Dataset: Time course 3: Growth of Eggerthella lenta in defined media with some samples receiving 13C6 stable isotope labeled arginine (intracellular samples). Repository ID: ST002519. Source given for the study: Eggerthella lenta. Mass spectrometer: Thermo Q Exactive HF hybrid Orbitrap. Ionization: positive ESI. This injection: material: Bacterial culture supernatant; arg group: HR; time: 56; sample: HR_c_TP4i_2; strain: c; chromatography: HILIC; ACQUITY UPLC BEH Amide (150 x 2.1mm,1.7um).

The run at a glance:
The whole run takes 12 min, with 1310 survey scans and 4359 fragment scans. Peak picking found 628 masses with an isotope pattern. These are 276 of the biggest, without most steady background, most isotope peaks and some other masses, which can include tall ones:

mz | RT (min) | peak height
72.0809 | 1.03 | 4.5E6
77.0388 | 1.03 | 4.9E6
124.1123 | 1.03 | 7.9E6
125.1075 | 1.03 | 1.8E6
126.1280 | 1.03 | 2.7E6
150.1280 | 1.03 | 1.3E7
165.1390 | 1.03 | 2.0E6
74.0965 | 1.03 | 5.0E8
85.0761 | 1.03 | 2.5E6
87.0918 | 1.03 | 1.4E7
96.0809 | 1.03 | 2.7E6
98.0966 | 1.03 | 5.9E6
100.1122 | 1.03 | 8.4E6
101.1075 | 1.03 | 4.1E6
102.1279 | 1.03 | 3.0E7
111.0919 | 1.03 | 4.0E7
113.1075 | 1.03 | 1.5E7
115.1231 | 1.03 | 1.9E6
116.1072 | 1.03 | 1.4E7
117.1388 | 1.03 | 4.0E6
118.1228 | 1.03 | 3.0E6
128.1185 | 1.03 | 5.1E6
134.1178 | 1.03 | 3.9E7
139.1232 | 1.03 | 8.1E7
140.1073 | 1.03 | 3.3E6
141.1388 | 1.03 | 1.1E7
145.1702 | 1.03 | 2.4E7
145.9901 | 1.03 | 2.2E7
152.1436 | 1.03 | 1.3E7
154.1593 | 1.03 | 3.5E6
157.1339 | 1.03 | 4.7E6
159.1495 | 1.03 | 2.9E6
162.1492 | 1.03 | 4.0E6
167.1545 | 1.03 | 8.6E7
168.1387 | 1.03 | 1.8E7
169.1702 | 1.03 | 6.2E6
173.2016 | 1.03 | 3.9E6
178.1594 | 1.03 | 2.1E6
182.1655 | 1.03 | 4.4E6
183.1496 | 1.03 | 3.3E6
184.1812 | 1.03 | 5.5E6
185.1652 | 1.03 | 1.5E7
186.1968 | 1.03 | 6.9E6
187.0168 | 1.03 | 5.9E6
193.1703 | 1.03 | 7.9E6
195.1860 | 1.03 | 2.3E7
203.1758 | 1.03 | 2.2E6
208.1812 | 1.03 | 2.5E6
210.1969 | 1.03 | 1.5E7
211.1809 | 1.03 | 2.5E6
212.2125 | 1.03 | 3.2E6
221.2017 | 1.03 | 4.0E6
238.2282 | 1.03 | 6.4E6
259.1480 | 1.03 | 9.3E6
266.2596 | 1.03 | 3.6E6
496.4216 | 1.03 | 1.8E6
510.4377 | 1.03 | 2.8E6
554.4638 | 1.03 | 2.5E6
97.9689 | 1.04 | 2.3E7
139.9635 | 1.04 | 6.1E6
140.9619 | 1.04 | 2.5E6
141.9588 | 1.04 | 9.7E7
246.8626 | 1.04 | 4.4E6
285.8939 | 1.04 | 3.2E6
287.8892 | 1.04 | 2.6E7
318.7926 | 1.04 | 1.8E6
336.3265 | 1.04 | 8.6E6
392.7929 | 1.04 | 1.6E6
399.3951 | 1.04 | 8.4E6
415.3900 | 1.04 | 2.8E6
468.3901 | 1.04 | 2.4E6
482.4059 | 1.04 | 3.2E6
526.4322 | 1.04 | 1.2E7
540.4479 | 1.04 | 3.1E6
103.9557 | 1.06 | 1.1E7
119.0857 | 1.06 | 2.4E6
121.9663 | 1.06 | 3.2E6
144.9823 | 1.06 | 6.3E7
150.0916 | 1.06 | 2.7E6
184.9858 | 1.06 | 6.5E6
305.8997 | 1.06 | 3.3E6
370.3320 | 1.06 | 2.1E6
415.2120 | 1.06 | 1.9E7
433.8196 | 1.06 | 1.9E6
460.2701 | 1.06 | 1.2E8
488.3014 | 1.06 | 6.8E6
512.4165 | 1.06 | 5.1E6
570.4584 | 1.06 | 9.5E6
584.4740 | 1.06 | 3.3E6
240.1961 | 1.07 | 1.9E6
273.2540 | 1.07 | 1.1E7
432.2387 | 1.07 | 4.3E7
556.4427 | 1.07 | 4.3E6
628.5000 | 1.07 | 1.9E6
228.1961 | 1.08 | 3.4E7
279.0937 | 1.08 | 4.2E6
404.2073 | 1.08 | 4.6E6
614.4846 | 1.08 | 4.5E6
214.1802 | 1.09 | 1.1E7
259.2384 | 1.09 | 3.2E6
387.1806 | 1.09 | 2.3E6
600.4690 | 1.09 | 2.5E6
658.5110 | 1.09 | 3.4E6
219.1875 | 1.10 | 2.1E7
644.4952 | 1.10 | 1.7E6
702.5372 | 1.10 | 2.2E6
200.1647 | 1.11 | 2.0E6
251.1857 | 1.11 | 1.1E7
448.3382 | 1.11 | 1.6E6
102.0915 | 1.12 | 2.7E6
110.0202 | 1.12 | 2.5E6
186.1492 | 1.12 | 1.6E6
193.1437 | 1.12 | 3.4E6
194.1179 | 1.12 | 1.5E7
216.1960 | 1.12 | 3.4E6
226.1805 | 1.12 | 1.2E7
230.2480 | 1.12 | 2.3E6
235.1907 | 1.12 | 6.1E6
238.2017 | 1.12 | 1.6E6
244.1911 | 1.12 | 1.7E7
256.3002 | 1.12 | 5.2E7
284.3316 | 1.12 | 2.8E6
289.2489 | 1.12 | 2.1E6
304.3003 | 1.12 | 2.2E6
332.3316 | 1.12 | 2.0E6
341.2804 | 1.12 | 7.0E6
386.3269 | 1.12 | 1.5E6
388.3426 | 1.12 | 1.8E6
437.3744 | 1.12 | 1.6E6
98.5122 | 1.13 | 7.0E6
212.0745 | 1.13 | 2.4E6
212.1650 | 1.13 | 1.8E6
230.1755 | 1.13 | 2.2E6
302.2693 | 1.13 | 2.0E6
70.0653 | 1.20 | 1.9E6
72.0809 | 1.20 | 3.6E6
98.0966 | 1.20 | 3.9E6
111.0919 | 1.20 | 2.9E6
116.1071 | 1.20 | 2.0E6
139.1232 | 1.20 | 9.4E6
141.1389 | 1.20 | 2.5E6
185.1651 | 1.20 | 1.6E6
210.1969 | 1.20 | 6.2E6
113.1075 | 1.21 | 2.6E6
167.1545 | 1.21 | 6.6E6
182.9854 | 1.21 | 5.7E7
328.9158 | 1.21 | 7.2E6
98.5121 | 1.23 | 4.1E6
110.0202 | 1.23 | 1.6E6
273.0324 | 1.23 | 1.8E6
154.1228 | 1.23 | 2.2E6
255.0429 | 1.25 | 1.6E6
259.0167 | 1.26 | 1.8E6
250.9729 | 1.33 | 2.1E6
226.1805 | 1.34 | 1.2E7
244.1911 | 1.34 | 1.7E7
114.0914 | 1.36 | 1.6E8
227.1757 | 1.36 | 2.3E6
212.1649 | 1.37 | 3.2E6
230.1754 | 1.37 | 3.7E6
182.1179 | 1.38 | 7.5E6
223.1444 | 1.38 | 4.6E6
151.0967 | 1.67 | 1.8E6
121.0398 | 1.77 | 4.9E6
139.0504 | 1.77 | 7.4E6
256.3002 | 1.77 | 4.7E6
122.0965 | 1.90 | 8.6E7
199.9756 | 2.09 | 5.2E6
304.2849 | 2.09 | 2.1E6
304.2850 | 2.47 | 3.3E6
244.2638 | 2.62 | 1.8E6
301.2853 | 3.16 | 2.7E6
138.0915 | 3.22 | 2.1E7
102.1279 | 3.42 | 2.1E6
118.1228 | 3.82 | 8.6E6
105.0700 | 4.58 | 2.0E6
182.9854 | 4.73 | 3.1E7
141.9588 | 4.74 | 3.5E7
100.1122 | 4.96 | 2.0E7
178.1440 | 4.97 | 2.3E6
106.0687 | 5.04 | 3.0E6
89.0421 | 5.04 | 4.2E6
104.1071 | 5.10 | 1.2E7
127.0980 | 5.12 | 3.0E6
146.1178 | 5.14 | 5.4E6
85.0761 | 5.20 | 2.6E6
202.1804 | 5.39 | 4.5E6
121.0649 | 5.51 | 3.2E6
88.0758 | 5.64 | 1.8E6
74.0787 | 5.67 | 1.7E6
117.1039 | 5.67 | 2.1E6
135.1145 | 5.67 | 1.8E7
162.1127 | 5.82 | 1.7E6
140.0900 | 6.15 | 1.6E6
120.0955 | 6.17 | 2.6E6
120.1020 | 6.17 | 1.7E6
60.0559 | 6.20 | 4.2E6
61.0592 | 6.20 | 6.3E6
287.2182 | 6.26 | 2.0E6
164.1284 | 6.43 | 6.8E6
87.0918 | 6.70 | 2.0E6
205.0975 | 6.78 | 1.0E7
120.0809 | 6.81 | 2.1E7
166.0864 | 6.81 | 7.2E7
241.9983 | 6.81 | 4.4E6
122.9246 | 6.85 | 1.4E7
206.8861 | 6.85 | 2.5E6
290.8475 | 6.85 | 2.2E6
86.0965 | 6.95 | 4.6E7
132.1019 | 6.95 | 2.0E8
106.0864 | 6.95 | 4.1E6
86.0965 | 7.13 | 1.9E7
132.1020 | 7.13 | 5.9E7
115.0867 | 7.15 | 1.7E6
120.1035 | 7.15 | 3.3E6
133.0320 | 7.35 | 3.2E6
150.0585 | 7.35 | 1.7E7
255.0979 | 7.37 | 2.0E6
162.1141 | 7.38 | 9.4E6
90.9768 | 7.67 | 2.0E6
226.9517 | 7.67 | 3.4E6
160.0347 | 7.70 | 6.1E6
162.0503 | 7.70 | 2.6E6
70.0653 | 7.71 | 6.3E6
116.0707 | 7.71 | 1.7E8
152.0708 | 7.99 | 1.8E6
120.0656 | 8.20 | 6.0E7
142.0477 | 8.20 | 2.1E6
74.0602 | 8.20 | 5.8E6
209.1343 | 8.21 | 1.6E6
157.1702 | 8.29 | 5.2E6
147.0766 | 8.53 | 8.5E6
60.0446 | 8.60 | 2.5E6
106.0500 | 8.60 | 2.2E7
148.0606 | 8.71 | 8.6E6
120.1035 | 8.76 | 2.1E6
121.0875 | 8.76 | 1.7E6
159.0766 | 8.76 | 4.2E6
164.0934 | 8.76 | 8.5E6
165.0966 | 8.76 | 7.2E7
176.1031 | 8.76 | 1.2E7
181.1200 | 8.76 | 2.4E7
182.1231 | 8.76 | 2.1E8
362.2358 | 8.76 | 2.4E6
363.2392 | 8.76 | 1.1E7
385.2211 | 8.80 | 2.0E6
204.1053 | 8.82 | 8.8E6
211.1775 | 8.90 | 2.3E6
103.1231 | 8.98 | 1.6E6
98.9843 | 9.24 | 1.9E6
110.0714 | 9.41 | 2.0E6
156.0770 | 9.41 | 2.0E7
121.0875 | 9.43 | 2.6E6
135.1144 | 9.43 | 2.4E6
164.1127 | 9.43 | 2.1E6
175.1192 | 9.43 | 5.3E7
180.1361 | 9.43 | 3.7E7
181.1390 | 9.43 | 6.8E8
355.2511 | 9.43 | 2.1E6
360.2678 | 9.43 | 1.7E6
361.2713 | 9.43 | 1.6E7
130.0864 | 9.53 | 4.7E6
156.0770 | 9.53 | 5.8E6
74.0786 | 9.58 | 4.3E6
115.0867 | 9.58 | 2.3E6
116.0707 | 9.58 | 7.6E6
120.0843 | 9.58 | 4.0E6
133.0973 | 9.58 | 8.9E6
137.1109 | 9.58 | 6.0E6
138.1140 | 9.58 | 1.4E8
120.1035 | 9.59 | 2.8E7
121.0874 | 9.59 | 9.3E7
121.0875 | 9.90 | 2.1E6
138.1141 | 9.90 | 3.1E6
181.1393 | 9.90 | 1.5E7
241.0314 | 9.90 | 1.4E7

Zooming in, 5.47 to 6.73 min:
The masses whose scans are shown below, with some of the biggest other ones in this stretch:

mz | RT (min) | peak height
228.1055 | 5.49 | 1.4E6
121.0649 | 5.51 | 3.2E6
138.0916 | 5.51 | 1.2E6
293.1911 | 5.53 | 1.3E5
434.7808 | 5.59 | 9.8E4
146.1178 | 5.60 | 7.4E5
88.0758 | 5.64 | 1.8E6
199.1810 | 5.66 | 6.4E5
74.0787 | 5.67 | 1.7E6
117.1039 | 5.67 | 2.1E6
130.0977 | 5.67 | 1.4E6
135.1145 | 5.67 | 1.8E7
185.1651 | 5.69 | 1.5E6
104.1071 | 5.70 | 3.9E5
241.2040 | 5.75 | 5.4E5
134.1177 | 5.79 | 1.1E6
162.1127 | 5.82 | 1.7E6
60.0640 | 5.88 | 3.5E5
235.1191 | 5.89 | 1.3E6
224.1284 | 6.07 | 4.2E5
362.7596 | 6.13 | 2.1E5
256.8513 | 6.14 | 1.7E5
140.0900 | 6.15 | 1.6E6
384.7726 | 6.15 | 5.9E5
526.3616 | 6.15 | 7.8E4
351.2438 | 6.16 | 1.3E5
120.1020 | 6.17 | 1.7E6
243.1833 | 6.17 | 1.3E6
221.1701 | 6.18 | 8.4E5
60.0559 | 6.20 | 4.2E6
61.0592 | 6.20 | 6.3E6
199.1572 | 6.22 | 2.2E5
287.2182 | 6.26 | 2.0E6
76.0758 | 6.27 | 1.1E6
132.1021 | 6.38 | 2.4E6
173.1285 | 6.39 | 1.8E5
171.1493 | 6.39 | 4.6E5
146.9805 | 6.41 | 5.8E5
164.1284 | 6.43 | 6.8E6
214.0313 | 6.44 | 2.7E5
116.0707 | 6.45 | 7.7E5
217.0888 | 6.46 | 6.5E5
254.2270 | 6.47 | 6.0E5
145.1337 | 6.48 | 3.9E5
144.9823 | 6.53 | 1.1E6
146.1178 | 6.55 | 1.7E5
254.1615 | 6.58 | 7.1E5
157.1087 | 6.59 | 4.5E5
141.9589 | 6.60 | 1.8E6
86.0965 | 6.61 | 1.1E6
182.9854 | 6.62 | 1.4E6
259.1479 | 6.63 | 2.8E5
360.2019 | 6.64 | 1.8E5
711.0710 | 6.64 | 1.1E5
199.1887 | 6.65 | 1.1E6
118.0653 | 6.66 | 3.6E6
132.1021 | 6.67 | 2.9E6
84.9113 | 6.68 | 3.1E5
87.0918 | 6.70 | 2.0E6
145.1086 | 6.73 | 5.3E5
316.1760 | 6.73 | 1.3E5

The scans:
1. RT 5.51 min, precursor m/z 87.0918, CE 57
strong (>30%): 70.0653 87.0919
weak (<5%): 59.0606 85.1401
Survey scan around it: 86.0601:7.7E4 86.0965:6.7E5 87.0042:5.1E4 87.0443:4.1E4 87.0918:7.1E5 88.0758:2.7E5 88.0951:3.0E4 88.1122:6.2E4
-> Tentatively Piperazine, C1CNCCN1 (C4H10N2, [M+H]+). Estimated probability 0.69.
Ranked candidates for C4H10N2 [M+H]+:
- Piperazine, C1CNCCN1 (69%)
- pyrrolidin-3-amine, NC1CCNC1 (4%)
- something else (27%)
Peak formulas, by exact mass:
- 87.0919 precursor
- 70.0653 C4H8N+ (NH3 lost)
- 59.0606 C2H7N2+ (C2H4 lost)

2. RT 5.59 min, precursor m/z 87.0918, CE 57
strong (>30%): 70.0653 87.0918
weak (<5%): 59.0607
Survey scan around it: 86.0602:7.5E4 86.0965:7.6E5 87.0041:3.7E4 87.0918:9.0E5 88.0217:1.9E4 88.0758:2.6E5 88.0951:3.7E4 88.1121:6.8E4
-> Tentatively Piperazine, C1CNCCN1 (C4H10N2, [M+H]+). Estimated probability 0.69.
Ranked candidates for C4H10N2 [M+H]+:
- Piperazine, C1CNCCN1 (69%)
- pyrrolidin-3-amine, NC1CCNC1 (4%)
- something else (27%)
Peak formulas, by exact mass:
- 87.0918 precursor
- 70.0653 C4H8N+ (NH3 lost)
- 59.0607 C2H7N2+ (C2H4 lost)

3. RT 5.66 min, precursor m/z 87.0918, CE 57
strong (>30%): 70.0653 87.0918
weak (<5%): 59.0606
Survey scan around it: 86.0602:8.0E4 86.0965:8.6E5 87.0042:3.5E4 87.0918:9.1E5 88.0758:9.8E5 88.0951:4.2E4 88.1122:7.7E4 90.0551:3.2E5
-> Tentatively Piperazine, C1CNCCN1 (C4H10N2, [M+H]+). Estimated probability 0.69.
Ranked candidates for C4H10N2 [M+H]+:
- Piperazine, C1CNCCN1 (69%)
- pyrrolidin-3-amine, NC1CCNC1 (4%)
- something else (27%)
Peak formulas, by exact mass:
- 87.0918 precursor
- 70.0653 C4H8N+ (NH3 lost)
- 59.0606 C2H7N2+ (C2H4 lost)

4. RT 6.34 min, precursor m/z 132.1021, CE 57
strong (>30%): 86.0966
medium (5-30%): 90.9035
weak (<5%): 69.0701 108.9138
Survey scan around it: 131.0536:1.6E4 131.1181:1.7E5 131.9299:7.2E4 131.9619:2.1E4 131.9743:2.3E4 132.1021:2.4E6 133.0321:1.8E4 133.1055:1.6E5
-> Tentatively Leucine, CC(C)CC(N)C(=O)O or a related isomer (C6H13NO2, [M+H]+). Estimated probability 0.55. Class: Carboxylic acids and derivatives.
Peak formulas, by exact mass:
- 86.0966 C5H12N+ (CH2O2 lost)
- 69.0701 C5H9+ (CH5NO2 lost)

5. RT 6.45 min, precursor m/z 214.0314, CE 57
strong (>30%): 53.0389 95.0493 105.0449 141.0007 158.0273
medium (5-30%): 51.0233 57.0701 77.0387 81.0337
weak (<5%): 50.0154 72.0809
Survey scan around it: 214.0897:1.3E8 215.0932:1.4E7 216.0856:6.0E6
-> Formula: undetermined. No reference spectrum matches. The spectrum may be mixed.

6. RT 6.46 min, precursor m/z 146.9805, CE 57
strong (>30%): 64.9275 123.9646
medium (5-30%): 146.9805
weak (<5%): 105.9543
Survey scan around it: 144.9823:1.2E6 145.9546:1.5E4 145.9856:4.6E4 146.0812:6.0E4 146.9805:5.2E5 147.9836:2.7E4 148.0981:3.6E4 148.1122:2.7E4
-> Likely inorganic or metal-containing ion. Estimated probability 0.80.

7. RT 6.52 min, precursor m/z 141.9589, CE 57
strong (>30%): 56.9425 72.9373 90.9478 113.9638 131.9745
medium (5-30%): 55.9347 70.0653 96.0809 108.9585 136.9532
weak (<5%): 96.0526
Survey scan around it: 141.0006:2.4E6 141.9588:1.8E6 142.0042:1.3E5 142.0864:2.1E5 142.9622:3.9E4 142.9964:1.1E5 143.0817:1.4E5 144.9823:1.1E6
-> Likely inorganic or metal-containing ion. Estimated probability 0.80.

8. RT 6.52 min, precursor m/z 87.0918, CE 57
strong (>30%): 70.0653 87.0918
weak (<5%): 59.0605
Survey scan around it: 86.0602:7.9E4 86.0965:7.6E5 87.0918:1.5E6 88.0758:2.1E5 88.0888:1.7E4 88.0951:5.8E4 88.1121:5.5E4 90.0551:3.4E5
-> Tentatively Piperazine, C1CNCCN1 (C4H10N2, [M+H]+). Estimated probability 0.69.
Ranked candidates for C4H10N2 [M+H]+:
- Piperazine, C1CNCCN1 (69%)
- pyrrolidin-3-amine, NC1CCNC1 (4%)
- something else (27%)
Peak formulas, by exact mass:
- 87.0918 precursor
- 70.0653 C4H8N+ (NH3 lost)
- 59.0605 C2H7N2+ (C2H4 lost)

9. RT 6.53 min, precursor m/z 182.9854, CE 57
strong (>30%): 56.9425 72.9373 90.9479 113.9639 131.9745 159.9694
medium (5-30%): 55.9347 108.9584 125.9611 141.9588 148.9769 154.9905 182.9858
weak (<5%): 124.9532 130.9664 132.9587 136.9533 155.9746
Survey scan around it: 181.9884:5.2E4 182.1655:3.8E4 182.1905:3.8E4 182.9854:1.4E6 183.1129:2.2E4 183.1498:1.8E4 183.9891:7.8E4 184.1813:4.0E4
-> Likely inorganic or metal-containing ion. Estimated probability 0.80.

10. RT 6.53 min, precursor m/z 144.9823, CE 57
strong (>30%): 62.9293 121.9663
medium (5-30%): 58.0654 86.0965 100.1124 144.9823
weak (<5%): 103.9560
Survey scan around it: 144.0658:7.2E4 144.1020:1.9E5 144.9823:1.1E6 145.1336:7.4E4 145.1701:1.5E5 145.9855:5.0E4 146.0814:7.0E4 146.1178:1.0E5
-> Likely inorganic or metal-containing ion. Estimated probability 0.80.

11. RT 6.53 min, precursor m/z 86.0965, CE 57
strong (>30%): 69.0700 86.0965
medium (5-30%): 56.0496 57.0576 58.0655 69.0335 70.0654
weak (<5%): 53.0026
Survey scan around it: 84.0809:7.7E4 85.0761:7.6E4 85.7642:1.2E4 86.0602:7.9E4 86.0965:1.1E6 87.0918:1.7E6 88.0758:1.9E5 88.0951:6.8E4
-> Ion C5H12N+, likely [M+H]+ of C5H11N; structure open. Estimated probability 0.79.
Ranked candidates for C5H11N [M+H]+:
- pentan-2-imine, CCCC(C)=N (7%)
- Piperidine, C1CCNCC1 (7%)
- something else (86%)
Peak formulas, by exact mass:
- 86.0965 precursor
- 70.0654 C4H8N+ (CH4 lost)
- 69.0700 C5H9+ (NH3 lost)
- 58.0655 C3H8N+ (C2H4 lost)
- 56.0496 C3H6N+ (C2H6 lost)

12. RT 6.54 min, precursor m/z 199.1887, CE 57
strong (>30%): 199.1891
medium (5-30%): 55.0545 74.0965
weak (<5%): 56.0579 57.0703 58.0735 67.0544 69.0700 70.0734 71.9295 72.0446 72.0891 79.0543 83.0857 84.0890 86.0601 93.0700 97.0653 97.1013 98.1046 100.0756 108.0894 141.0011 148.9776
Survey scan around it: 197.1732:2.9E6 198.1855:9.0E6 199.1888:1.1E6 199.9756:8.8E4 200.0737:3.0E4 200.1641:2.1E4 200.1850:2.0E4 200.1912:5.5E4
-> By mass alone: 74.0965 C4H12N+. Formula: undetermined. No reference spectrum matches.

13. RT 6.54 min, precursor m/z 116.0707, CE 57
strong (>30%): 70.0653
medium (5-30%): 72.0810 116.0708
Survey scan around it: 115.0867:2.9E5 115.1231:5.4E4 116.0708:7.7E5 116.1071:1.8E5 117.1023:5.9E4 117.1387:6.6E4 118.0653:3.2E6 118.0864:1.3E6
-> Ion C5H10NO2+, likely [M+H]+ of C5H9NO2; structure open. Estimated probability 0.77. Class: Carboxylic acids and derivatives.
Ranked candidates for C5H9NO2 [M+H]+:
- Proline, O=C(O)C1CCCN1 (32%)
- something else (68%)
Peak formulas, by exact mass:
- 116.0708 precursor
- 72.0810 C4H10N+ (CO2 lost)
- 70.0653 C4H8N+ (CH2O2 lost)

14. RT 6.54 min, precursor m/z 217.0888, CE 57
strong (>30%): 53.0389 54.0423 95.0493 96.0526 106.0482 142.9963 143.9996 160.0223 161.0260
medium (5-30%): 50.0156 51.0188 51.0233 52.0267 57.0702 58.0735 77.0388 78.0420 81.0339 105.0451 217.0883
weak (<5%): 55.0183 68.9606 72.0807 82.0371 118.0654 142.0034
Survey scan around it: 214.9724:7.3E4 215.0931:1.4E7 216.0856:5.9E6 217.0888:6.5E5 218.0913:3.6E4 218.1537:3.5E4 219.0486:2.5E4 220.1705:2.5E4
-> Reads as magnesium adduct ion (MgC4H16N3O4Na+). Estimated probability 0.55.

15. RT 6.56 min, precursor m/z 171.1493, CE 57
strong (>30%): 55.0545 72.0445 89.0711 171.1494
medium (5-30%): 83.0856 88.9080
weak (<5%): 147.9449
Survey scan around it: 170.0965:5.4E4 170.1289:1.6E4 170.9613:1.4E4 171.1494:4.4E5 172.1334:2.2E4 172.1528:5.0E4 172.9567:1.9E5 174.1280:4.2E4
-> Tentatively 3-Cyclohexyl-1,1-dimethylurea, CN(C)C(=O)NC1CCCCC1 (C9H18N2O, [M+H]+). Estimated probability 0.59.
Ranked candidates for C9H18N2O [M+H]+:
- 3-Cyclohexyl-1,1-dimethylurea, CN(C)C(=O)NC1CCCCC1 (59%)
- something else (41%)
Peak formulas, by exact mass:
- 171.1494 precursor
- 89.0711 C3H9N2O+ (C6H10 lost)
- 83.0856 C6H11+ (C3H8N2O lost)
- 72.0445 C3H6NO+ (C6H13N lost)
- 55.0545 C4H7+

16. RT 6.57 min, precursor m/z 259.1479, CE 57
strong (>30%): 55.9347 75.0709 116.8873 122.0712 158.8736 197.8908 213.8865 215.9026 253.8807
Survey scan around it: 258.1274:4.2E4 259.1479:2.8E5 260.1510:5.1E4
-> Likely inorganic or metal-containing ion. Estimated probability 0.80.

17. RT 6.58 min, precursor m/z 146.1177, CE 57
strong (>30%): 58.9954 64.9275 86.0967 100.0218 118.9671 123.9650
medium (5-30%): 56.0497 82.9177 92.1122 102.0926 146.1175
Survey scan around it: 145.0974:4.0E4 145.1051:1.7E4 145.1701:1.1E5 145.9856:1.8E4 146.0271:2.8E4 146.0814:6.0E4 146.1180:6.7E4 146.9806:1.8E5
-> Ion formula C7H16NO2+; adduct and structure open. Some main peaks are unassigned, so the spectrum may be mixed. The spectrum may be mixed.

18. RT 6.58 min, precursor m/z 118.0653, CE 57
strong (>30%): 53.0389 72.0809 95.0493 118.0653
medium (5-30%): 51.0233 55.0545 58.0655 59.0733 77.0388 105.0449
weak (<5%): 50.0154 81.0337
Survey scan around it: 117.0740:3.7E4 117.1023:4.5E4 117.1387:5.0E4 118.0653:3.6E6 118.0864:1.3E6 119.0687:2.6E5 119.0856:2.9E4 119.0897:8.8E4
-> Ion formula C8H8N+; adduct and structure open.

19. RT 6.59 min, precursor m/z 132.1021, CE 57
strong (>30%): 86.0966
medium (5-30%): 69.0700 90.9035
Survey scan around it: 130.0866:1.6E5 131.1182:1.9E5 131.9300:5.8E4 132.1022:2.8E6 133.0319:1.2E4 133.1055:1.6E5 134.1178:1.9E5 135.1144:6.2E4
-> Ion C6H14NO2+, likely [M+H]+ of C6H13NO2; structure open. Estimated probability 0.88. Class: Carboxylic acids and derivatives.
Peak formulas, by exact mass:
- 86.0966 C5H12N+ (CH2O2 lost)
- 69.0700 C5H9+ (CH5NO2 lost)

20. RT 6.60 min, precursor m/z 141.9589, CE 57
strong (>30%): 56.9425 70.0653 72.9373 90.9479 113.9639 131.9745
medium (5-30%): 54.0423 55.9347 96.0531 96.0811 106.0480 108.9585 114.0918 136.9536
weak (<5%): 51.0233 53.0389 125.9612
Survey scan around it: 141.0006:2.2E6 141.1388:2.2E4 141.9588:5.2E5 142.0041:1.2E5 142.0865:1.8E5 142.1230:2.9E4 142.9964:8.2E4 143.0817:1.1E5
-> Likely inorganic or metal-containing ion. Estimated probability 0.80.

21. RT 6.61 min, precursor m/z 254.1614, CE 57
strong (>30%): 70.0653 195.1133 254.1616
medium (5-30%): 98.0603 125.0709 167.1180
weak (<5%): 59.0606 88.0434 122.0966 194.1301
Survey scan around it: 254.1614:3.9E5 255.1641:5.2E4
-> Tentatively Verpacamide A, NC(N)=NCCCC1NC(=O)C2CCCN2C1=O or a related isomer (C11H19N5O2, [M+H]+). Estimated probability 0.67. Class: Carboxylic acids and derivatives.
Peak formulas, by exact mass:
- 254.1616 precursor
- 195.1133 C10H15N2O2+ (CH5N3 lost)
- 167.1180 C9H15N2O+ (C2H5N3O lost)
- 125.0709 C6H9N2O+
- 122.0966 C8H12N+
- 98.0603 C5H8NO+
- 70.0653 C4H8N+

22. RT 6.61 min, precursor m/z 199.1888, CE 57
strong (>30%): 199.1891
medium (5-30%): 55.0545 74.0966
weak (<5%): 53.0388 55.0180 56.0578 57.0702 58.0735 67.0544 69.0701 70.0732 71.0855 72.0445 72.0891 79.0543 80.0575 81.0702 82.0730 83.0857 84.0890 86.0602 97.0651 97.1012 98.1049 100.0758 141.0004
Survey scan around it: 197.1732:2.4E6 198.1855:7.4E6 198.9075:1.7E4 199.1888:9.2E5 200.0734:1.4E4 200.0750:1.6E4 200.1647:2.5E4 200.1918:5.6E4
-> By mass alone: 74.0966 C4H12N+. Formula: undetermined. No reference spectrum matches.

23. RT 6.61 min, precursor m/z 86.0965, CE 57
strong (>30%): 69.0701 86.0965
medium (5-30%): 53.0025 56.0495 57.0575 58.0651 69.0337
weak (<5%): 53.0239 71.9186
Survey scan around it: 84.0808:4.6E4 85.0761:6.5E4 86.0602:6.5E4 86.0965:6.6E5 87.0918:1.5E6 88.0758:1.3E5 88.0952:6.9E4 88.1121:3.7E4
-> Ion C5H12N+, likely [M+H]+ of C5H11N; structure open. Estimated probability 0.79.
Ranked candidates for C5H11N [M+H]+:
- pentan-2-imine, CCCC(C)=N (7%)
- Piperidine, C1CCNCC1 (7%)
- something else (86%)
Peak formulas, by exact mass:
- 86.0965 precursor
- 69.0701 C5H9+ (NH3 lost)
- 58.0651 C3H8N+ (C2H4 lost)
- 56.0495 C3H6N+ (C2H6 lost)

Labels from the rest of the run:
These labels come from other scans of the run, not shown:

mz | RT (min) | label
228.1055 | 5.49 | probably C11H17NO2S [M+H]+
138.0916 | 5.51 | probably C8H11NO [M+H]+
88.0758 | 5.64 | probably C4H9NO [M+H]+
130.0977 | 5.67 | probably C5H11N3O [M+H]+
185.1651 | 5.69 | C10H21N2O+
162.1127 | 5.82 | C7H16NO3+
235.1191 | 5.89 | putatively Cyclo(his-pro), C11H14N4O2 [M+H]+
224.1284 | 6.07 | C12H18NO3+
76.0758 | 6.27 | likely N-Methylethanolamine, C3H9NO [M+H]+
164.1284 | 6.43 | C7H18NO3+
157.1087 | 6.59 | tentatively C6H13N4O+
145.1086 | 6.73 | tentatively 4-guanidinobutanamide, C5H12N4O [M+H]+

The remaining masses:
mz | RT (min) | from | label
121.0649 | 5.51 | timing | probably [M+H-NH3]+ of the molecule that gives 138.0916 (C8H11NO)
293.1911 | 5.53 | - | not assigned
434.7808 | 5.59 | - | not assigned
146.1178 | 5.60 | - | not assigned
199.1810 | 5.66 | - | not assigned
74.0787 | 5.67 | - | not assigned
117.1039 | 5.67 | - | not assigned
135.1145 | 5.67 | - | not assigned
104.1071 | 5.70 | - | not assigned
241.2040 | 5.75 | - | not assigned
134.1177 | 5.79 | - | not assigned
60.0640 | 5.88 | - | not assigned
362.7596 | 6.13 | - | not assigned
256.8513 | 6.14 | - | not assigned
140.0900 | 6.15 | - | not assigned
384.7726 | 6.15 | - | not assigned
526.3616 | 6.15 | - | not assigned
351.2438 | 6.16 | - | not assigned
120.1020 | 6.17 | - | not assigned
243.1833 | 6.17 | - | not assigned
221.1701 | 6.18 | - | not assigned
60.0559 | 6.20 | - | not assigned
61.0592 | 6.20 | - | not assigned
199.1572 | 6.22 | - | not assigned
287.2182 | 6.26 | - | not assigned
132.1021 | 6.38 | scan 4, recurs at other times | tentatively Leucine or an isomer, C6H13NO2 [M+H]+ (perhaps background, or a peak's tail)
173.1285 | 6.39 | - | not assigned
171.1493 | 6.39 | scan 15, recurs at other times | tentatively 3-Cyclohexyl-1,1-dimethylurea, C9H18N2O [M+H]+ (perhaps background, or a peak's tail)
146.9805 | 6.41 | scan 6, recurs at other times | probably an inorganic or metal-containing ion (perhaps background, or a peak's tail)
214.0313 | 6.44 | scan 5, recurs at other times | not assigned (perhaps background, or a peak's tail)
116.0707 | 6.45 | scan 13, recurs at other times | probably C5H9NO2 [M+H]+ (perhaps background, or a peak's tail)
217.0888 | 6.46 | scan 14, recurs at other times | probably a magnesium adduct ion (perhaps background, or a peak's tail)
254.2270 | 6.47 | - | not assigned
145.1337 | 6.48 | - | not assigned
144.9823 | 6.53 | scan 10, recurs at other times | probably an inorganic or metal-containing ion (perhaps background, or a peak's tail)
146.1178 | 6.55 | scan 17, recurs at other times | probably C7H16NO2+ (the spectrum may be mixed) (perhaps background, or a peak's tail)
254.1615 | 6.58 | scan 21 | tentatively Verpacamide A or an isomer, C11H19N5O2 [M+H]+
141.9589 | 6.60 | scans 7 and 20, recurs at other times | probably an inorganic or metal-containing ion (perhaps background, or a peak's tail)
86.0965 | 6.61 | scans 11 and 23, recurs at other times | probably C5H11N [M+H]+ (perhaps background, or a peak's tail)
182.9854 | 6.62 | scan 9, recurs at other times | probably an inorganic or metal-containing ion (perhaps background, or a peak's tail)
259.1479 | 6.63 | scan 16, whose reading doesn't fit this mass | not assigned
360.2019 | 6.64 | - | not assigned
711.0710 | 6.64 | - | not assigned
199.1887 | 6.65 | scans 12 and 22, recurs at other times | not assigned (perhaps background, or a peak's tail)
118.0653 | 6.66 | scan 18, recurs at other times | probably C8H8N+ (perhaps background, or a peak's tail)
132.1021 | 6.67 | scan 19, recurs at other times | probably C6H13NO2 [M+H]+ (perhaps background, or a peak's tail)
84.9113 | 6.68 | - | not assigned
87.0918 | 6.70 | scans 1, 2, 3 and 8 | tentatively Piperazine, C4H10N2 [M+H]+
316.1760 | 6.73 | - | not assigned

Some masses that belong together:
- At 5.51 min, 2 masses probably come from one molecule, C8H11NO: 138.0916 [M+H]+ and 121.0649 [M+H-NH3]+.